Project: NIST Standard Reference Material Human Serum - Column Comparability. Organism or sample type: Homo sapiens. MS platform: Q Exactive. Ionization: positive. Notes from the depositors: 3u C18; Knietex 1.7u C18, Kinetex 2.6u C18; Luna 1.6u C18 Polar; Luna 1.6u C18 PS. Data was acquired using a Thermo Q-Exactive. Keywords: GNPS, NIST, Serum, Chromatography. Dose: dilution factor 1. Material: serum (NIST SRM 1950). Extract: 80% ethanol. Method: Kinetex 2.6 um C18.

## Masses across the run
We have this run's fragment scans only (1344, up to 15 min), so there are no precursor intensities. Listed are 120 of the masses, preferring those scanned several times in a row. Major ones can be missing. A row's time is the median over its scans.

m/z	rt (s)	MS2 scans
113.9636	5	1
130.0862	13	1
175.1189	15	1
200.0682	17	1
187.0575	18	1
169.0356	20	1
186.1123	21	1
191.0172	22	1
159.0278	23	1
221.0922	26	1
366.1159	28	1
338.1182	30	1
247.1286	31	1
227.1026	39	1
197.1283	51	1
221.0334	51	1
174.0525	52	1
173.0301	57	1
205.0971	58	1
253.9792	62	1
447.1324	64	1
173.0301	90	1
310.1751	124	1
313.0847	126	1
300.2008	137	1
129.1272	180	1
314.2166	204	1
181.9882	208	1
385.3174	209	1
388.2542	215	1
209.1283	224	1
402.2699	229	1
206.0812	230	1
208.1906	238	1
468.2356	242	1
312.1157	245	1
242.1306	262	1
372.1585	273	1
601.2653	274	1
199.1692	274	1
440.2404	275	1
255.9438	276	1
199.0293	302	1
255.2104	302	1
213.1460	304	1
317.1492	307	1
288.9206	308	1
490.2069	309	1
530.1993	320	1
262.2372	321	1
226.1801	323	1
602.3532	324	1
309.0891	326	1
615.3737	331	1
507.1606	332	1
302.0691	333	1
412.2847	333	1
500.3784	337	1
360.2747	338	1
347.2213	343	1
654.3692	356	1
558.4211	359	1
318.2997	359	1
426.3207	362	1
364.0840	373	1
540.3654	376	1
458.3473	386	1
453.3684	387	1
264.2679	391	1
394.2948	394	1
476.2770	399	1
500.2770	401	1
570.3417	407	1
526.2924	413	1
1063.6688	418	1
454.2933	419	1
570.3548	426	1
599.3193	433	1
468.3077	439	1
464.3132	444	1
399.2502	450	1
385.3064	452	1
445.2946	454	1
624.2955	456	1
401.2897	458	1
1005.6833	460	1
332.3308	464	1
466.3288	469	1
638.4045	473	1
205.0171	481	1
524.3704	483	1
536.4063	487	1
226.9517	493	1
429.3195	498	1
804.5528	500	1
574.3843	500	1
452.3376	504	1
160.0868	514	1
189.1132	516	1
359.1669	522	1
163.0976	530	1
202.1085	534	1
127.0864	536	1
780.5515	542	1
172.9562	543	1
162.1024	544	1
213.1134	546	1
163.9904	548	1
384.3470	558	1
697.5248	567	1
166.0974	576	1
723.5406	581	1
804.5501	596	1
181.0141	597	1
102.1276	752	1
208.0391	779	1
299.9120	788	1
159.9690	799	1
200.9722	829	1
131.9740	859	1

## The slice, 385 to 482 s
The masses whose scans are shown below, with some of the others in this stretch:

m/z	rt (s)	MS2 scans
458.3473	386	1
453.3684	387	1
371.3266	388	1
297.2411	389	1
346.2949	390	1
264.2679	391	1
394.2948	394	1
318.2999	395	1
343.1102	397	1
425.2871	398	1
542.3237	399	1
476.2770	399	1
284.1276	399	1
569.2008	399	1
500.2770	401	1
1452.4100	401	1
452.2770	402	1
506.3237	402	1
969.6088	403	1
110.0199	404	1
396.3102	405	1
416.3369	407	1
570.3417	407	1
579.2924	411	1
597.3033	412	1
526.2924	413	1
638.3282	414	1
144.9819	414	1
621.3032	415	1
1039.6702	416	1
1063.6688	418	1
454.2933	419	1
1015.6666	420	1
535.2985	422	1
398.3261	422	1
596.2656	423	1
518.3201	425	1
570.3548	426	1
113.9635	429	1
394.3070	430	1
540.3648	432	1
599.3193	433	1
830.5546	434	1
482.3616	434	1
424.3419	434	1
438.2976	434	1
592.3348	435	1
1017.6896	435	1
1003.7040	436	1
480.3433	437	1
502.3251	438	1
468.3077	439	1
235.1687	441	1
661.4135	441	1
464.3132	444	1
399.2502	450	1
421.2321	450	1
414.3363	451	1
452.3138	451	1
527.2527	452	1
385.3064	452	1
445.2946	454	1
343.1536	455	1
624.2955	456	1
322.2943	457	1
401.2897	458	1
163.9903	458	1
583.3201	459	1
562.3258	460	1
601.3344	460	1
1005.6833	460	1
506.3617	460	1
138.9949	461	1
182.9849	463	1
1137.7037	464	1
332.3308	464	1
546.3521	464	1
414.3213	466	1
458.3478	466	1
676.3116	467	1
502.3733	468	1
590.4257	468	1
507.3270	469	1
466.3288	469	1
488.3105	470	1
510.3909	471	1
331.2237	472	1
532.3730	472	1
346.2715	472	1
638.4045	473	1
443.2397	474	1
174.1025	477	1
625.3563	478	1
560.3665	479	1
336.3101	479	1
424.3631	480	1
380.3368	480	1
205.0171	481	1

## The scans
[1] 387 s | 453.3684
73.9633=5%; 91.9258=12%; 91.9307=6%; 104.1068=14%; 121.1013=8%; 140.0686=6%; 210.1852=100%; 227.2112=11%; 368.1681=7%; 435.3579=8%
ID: Best ion formula, uncertain: C26H49N2O4+. Confidence 0.54.
Peak formulas, by exact mass:
435.3579 = C26H47N2O3+ (loss of H2O)
227.2112 = C13H27N2O+
210.1852 = C13H24NO+
121.1013 = C9H13+
104.1068 = C5H14NO+

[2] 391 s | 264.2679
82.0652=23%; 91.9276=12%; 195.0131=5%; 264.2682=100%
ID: Likely formula C18H33N ([M+H]+, ion C18H34N+). Confidence 0.73.
Peak formulas, by exact mass:
264.2682 = C18H34N+ precursor
82.0652 = C5H8N+ (loss of C13H26)

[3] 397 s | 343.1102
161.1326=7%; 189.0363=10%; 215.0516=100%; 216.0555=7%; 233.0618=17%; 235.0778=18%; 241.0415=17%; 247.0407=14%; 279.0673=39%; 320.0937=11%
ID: Low-mass fragments fit 161.1326 C12H17+. Formula: undetermined. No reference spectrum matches.

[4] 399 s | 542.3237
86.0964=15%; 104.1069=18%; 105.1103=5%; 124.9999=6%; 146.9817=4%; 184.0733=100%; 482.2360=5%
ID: Probably LPC 20:5, C28H48NO7P, as [M+H]+. Confidence 0.82.
Peak formulas, by exact mass:
184.0733 = C5H15NO4P+
124.9999 = C2H6O4P+
104.1069 = C5H14NO+
86.0964 = C5H12N+

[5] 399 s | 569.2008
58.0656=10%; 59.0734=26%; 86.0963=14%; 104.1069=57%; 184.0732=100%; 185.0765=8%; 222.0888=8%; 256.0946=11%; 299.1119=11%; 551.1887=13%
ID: Low-mass fragments fit 104.1069 C5H14NO+, 86.0963 C5H12N+, 58.0656 C3H8N+. Possible markers: 104.1069 (choline). Formula candidates: C29H30N4NaO7+, score 0.14. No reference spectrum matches.

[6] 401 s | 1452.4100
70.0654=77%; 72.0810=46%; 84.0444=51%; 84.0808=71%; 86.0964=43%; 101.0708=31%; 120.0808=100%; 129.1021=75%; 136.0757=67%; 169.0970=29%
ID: Low-mass fragments fit 169.0970 C8H13N2O2+, 136.0757 C8H10NO+, 129.1021 C6H13N2O+, 120.0808 C8H10N+, 101.0708 C4H9N2O+, 86.0964 C5H12N+, 84.0808 C5H10N+, 84.0444 C4H6NO+, 72.0810 C4H10N+, 70.0654 C4H8N+. Possible markers: 136.0757 (tyrosine immonium), 120.0808 (phenylalanine immonium), 86.0964 (leucine or isoleucine immonium). Formula: undetermined. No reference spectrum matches.

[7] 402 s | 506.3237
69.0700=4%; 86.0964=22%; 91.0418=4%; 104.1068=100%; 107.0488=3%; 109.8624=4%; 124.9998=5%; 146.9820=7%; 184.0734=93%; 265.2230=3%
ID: Likely formula C25H48NO7P ([M+H]+, ion C25H49NO7P+). Confidence 0.98.
Peak formulas, by exact mass:
184.0734 = C5H15NO4P+
124.9998 = C2H6O4P+
104.1068 = C5H14NO+
86.0964 = C5H12N+
69.0700 = C5H9+

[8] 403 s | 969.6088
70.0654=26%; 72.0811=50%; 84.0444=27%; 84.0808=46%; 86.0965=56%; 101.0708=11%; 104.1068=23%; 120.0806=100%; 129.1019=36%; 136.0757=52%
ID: Low-mass fragments fit 136.0757 C8H10NO+, 120.0806 C8H10N+, 104.1068 C5H14NO+, 101.0708 C4H9N2O+, 86.0965 C5H12N+, 84.0808 C5H10N+, 84.0444 C4H6NO+, 72.0811 C4H10N+, 70.0654 C4H8N+. Possible markers: 136.0757 (tyrosine immonium), 120.0806 (phenylalanine immonium), 104.1068 (choline). Formula: undetermined. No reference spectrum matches.

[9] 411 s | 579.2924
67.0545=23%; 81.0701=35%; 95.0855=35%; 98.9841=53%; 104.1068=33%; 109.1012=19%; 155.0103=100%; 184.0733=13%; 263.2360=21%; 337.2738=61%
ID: Best ion formula, uncertain: C27H48O11P+. Confidence 0.81.
Peak formulas, by exact mass:
337.2738 = C21H37O3+
263.2360 = C18H31O+
155.0103 = C3H8O5P+
109.1012 = C8H13+
98.9841 = H4O4P+
95.0855 = C7H11+
81.0701 = C6H9+
67.0545 = C5H7+

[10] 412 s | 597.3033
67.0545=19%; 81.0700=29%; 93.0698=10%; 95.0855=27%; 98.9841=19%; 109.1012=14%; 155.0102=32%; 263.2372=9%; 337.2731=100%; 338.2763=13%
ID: A weak lead: LPI 18:2, C27H49O12P, [M+H]+. Confidence 0.59.
Peak formulas, by exact mass:
337.2731 = C21H37O3+
263.2372 = C18H31O+
155.0102 = C3H8O5P+
109.1012 = C8H13+
98.9841 = H4O4P+
95.0855 = C7H11+
93.0698 = C7H9+
81.0700 = C6H9+
67.0545 = C5H7+

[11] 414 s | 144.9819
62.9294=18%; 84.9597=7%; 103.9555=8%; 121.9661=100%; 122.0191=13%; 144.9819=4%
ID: Reads as inorganic or metal-containing ion. Confidence 0.80.

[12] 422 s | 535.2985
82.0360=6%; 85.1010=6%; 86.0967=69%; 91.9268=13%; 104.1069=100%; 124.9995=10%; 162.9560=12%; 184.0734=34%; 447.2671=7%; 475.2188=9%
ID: A weak lead: LPC 16:0, C24H50NO7P, [M+K]+. The selected precursor is its M+1 isotope peak. Confidence 0.65.

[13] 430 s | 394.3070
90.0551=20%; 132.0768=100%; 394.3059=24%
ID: Best ion formula, uncertain: C22H40N3O3+. This scan alone may not settle the call. Confidence 0.59.
Peak formulas, by exact mass:
394.3059 = C22H40N3O3+ precursor
132.0768 = C4H10N3O2+
90.0551 = C3H8NO2+

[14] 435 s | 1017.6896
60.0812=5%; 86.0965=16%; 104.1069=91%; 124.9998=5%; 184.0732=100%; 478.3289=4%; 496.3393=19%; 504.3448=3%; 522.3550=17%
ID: Low-mass fragments fit 104.1069 C5H14NO+, 86.0965 C5H12N+. Possible markers: 104.1069 (choline). Formula: undetermined. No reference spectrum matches.

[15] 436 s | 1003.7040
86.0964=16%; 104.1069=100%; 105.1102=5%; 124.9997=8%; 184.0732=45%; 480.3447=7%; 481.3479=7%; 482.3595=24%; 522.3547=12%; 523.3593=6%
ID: Low-mass fragments fit 104.1069 C5H14NO+, 86.0964 C5H12N+. Possible markers: 104.1069 (choline). Formula: undetermined. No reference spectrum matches.

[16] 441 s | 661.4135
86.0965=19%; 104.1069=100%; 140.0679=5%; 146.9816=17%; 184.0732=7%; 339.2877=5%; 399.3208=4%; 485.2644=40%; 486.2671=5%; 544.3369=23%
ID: Low-mass fragments fit 104.1069 C5H14NO+, 86.0965 C5H12N+. Possible markers: 104.1069 (choline). Formula: undetermined. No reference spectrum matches.

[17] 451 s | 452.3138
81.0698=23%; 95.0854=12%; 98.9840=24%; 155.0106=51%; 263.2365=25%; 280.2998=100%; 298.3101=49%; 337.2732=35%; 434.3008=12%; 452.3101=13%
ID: A weak lead: LPE O-17:1, C22H46NO6P, [M+H]+. Confidence 0.76.
Peak formulas, by exact mass:
452.3101 = C22H47NO6P+ precursor
337.2732 = C21H37O3+
298.3101 = C19H40NO+ (loss of C3H7O5P)
280.2998 = C19H38N+ (loss of C3H9O6P)
155.0106 = C3H8O5P+
98.9840 = H4O4P+
95.0854 = C7H11+
81.0698 = C6H9+

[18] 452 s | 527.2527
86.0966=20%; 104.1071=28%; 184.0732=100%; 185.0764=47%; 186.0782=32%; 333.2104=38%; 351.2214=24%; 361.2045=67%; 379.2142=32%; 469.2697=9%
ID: Losses from the precursor: C6H8O6 to 351.2214. Low-mass fragments fit 104.1071 C5H14NO+, 86.0966 C5H12N+. Possible markers: 104.1071 (choline). Formula: undetermined. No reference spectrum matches.

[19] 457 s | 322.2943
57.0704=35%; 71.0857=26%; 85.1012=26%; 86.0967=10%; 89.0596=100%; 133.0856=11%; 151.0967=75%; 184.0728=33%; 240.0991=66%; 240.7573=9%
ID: Low-mass fragments fit 151.0967 C6H15O4+, 89.0596 C4H9O2+, 86.0967 C5H12N+, 85.1012 C6H13+, 71.0857 C5H11+, 57.0704 C4H9+. Possible markers: 89.0596 (polyethylene glycol unit). Formula: undetermined. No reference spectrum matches.

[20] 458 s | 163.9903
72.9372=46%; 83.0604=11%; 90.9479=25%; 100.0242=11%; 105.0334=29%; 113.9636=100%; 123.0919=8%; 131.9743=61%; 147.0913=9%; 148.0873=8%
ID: Reads as inorganic or metal-containing ion. Confidence 0.80.

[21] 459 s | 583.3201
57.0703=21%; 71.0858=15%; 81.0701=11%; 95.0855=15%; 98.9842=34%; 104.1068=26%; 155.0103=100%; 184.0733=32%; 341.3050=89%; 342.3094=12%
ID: Low-mass fragments fit 104.1068 C5H14NO+, 95.0855 C7H11+, 81.0701 C6H9+, 71.0858 C5H11+, 57.0703 C4H9+. Possible markers: 104.1068 (choline). Formula: undetermined. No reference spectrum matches.

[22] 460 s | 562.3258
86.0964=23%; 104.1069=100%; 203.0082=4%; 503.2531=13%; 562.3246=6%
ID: A weak lead: LPC 18:0, C26H54NO7P, [M+K]+. Confidence 0.56.
Peak formulas, by exact mass:
562.3246 = C26H54KNO7P+ precursor
503.2531 = C23H45KO7P+ (loss of C3H9N)
104.1069 = C5H14NO+
86.0964 = C5H12N+

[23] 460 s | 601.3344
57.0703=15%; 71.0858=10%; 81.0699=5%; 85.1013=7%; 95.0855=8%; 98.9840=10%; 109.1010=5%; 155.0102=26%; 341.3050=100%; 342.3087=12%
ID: A weak lead: LPI 18:0, C27H53O12P, [M+H]+. Confidence 0.62.
Peak formulas, by exact mass:
341.3050 = C21H41O3+
155.0102 = C3H8O5P+
109.1010 = C8H13+
98.9840 = H4O4P+
95.0855 = C7H11+
85.1013 = C6H13+
81.0699 = C6H9+
71.0858 = C5H11+
57.0703 = C4H9+

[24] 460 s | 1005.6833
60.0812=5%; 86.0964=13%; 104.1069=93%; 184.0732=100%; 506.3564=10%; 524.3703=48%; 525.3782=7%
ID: Low-mass fragments fit 104.1069 C5H14NO+, 86.0964 C5H12N+. Possible markers: 104.1069 (choline). Formula: undetermined. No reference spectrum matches.

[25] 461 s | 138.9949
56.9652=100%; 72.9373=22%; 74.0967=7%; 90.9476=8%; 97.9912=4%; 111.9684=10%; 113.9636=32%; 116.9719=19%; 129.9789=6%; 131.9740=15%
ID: Reads as inorganic or metal-containing ion. Confidence 0.80.

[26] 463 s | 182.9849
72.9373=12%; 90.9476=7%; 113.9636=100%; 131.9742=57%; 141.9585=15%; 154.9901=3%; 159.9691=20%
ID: Reads as inorganic or metal-containing ion. Confidence 0.80.

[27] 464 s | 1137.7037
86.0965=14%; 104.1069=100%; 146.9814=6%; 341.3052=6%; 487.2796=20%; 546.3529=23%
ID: Low-mass fragments fit 104.1069 C5H14NO+, 86.0965 C5H12N+. Possible markers: 104.1069 (choline). Formula: undetermined. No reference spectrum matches.

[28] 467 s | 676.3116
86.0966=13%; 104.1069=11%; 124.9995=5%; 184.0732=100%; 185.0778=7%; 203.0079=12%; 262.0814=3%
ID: Low-mass fragments fit 104.1069 C5H14NO+, 86.0966 C5H12N+. Formula: undetermined. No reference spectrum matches.

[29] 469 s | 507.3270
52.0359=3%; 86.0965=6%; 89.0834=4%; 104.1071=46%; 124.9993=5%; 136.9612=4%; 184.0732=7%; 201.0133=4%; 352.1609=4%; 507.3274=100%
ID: Low-mass fragments fit 104.1071 C5H14NO+, 86.0965 C5H12N+. Possible markers: 104.1071 (choline). Formula: undetermined. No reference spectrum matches.

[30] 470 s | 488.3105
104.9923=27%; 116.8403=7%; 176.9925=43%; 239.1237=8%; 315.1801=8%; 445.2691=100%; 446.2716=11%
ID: A weak lead: LPE O-18:1, C23H48NO6P, [M+Na]+. Confidence 0.63.
Peak formulas, by exact mass:
445.2691 = C21H43NaO6P+ (loss of C2H5N)
176.9925 = C3H7NaO5P+

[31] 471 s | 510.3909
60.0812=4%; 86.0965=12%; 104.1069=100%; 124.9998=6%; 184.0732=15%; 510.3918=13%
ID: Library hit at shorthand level: LPC O-18:0 | C26H56NO6P | [M+H]+.
Peak formulas, by exact mass:
510.3918 = C26H57NO6P+ precursor
184.0732 = C5H15NO4P+
124.9998 = C2H6O4P+
104.1069 = C5H14NO+
86.0965 = C5H12N+
60.0812 = C3H10N+

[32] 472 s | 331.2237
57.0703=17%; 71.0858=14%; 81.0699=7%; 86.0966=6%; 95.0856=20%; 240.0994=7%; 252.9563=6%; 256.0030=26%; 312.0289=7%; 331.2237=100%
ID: Low-mass fragments fit 95.0856 C7H11+, 86.0966 C5H12N+, 81.0699 C6H9+, 71.0858 C5H11+, 57.0703 C4H9+. Formula: undetermined. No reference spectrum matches.

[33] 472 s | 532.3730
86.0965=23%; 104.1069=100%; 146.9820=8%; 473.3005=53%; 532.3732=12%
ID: Elutes with scan 31, and the two masses fit one molecule, C26H56NO6P, as [M+H]+ there and [M+Na]+ here. Probably LPC O-18:0, C26H56NO6P, as [M+Na]+. Confidence 0.84.
Peak formulas, by exact mass:
532.3732 = C26H56NNaO6P+ precursor
473.3005 = C23H47NaO6P+ (loss of C3H9N)
146.9820 = C2H5NaO4P+
104.1069 = C5H14NO+
86.0965 = C5H12N+

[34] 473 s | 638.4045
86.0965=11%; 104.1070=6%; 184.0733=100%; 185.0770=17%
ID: A weak lead: PC 23:1;O2, C31H60NO10P, [M+H]+. Confidence 0.62.
Peak formulas, by exact mass:
184.0733 = C5H15NO4P+
104.1070 = C5H14NO+
86.0965 = C5H12N+

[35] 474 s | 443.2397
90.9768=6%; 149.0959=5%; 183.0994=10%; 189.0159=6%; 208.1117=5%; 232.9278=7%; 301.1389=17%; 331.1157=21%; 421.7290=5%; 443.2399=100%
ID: Composition C24H36NaO6+; not identified further.

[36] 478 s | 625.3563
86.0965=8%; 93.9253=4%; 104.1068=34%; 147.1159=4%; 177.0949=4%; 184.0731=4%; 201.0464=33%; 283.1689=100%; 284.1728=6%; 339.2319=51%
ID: Low-mass fragments fit 104.1068 C5H14NO+, 86.0965 C5H12N+. Possible markers: 104.1068 (choline). Formula: undetermined. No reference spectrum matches.

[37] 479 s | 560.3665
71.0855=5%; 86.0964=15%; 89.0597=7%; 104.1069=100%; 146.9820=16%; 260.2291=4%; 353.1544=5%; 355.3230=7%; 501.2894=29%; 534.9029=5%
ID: Probably LPC 19:0, C27H56NO7P, as [M+Na]+. Confidence 0.87.
Peak formulas, by exact mass:
146.9820 = C2H5NaO4P+
104.1069 = C5H14NO+
86.0964 = C5H12N+
71.0855 = C5H11+

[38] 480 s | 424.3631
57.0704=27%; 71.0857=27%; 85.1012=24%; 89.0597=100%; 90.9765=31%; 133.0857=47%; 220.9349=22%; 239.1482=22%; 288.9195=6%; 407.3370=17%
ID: [M+NH4]+ of C22H46O6; a weak lead is Laureth-5, CCCCCCCCCCCCOCCOCCOCCOCCOCCO or something close to it. Confidence 0.57.
Peak formulas, by exact mass:
407.3370 = C22H47O6+ (loss of NH3)
239.1482 = C10H23O6+ (loss of C12H27N)
85.1012 = C6H13+
71.0857 = C5H11+
57.0704 = C4H9+

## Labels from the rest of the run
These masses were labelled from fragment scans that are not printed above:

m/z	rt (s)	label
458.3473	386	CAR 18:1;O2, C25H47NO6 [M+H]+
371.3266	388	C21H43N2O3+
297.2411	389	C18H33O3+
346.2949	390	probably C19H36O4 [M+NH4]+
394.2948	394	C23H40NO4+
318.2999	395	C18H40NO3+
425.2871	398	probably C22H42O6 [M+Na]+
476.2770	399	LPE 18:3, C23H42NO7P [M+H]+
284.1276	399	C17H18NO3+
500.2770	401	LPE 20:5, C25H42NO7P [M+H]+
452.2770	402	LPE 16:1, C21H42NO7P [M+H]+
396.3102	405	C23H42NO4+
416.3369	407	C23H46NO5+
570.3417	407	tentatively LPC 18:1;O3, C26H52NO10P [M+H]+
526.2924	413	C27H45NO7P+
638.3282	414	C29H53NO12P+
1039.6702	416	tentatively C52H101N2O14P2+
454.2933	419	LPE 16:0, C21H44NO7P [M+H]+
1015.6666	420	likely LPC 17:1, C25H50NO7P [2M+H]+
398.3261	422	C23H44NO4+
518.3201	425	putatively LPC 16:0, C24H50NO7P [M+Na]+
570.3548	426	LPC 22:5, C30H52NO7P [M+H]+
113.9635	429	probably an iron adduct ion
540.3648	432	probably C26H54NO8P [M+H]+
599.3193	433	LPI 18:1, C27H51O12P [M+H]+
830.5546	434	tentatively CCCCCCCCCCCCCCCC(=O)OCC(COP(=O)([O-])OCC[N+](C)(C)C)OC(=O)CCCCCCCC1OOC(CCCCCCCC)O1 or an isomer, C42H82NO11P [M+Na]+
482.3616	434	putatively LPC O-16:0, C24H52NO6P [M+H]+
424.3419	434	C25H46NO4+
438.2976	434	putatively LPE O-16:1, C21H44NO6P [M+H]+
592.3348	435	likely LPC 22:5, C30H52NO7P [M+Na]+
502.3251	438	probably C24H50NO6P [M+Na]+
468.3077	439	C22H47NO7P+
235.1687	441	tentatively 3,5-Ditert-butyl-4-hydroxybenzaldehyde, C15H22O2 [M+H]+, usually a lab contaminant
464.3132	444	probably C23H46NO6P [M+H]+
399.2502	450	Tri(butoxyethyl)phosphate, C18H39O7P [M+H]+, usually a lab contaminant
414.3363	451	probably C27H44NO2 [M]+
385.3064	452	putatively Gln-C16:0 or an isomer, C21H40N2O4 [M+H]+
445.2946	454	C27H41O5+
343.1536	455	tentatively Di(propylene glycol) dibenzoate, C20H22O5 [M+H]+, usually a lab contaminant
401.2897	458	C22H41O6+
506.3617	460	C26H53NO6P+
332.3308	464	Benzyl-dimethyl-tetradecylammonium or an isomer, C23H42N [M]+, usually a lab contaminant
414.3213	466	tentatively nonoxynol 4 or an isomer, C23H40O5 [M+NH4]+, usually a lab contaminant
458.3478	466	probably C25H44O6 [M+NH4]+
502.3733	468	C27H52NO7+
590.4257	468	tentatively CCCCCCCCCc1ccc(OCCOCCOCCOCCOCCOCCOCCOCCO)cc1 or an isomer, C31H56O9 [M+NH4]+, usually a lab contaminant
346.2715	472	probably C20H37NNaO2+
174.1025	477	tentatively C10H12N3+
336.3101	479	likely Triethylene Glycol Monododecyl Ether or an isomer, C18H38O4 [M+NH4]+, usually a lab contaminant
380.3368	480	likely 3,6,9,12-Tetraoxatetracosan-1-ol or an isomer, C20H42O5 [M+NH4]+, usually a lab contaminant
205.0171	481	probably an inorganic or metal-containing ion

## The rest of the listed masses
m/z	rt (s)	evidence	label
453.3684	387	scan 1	tentatively C26H49N2O4+
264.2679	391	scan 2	probably C18H33N [M+H]+
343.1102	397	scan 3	unlabelled
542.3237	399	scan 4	likely LPC 20:5, C28H48NO7P [M+H]+
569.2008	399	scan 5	unlabelled
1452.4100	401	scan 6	unlabelled
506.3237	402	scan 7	probably C25H48NO7P [M+H]+
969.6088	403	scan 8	unlabelled
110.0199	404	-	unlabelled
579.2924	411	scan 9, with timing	probably [M+H-H2O]+ of the molecule that gives 597.3033 (tentatively LPI 18:2)
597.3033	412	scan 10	tentatively LPI 18:2, C27H49O12P [M+H]+
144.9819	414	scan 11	probably an inorganic or metal-containing ion
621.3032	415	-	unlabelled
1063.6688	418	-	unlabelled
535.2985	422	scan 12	perhaps an isotope peak of C24H50KNO7P+
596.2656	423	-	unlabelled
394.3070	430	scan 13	tentatively C22H40N3O3+
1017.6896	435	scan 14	unlabelled
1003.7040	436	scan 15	unlabelled
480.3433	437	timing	probably [M+H]+ of the molecule that gives 502.3251 (C24H50NO6P)
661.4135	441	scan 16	unlabelled
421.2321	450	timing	probably [M+Na]+ of the molecule that gives 399.2502 (Tri(butoxyethyl)phosphate), usually a lab contaminant
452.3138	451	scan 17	tentatively LPE O-17:1, C22H46NO6P [M+H]+
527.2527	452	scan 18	unlabelled
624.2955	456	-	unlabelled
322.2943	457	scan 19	unlabelled
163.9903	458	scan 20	probably an inorganic or metal-containing ion
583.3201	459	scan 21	unlabelled
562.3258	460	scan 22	tentatively LPC 18:0, C26H54NO7P [M+K]+
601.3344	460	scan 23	tentatively LPI 18:0, C27H53O12P [M+H]+
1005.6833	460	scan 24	unlabelled
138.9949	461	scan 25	probably an inorganic or metal-containing ion
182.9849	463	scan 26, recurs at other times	probably an inorganic or metal-containing ion (perhaps background, or a peak's tail)
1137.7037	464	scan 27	unlabelled
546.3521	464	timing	probably [M+Na]+ of the molecule that gives 562.3258 (tentatively LPC 18:0)
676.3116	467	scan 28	unlabelled
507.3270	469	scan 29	unlabelled
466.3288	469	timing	probably [M+H]+ of the molecule that gives 488.3105 (tentatively LPE O-18:1)
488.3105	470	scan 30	tentatively LPE O-18:1, C23H48NO6P [M+Na]+
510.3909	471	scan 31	putatively LPC O-18:0, C26H56NO6P [M+H]+
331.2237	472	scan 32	unlabelled
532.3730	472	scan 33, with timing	probably [M+Na]+ of the molecule that gives 510.3909 (putatively LPC O-18:0)
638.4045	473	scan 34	tentatively PC 23:1;O2, C31H60NO10P [M+H]+
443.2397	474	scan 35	probably C24H36NaO6+
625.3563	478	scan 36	unlabelled
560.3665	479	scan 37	likely LPC 19:0, C27H56NO7P [M+Na]+
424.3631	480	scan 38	tentatively Laureth-5 or an isomer, C22H46O6 [M+NH4]+, usually a lab contaminant

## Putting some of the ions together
- At 412 s, 2 masses probably come from one molecule, tentatively LPI 18:2 (C27H49O12P): 597.3033 [M+H]+ and 579.2924 [M+H-H2O]+.
- At 438 s, 2 masses probably come from one molecule, C24H50NO6P: 502.3251 [M+Na]+ and 480.3433 [M+H]+.
- At 450 s, 2 masses probably come from one molecule, Tri(butoxyethyl)phosphate (C18H39O7P), usually a lab contaminant: 399.2502 [M+H]+ and 421.2321 [M+Na]+.
- At 460 s, 2 masses probably come from one molecule, tentatively LPC 18:0 (C26H54NO7P): 562.3258 [M+K]+ and 546.3521 [M+Na]+.
- At 470 s, 2 masses probably come from one molecule, tentatively LPE O-18:1 (C23H48NO6P): 488.3105 [M+Na]+ and 466.3288 [M+H]+.
- At 471 s, 2 masses probably come from one molecule, putatively LPC O-18:0 (C26H56NO6P): 510.3909 [M+H]+ and 532.3730 [M+Na]+.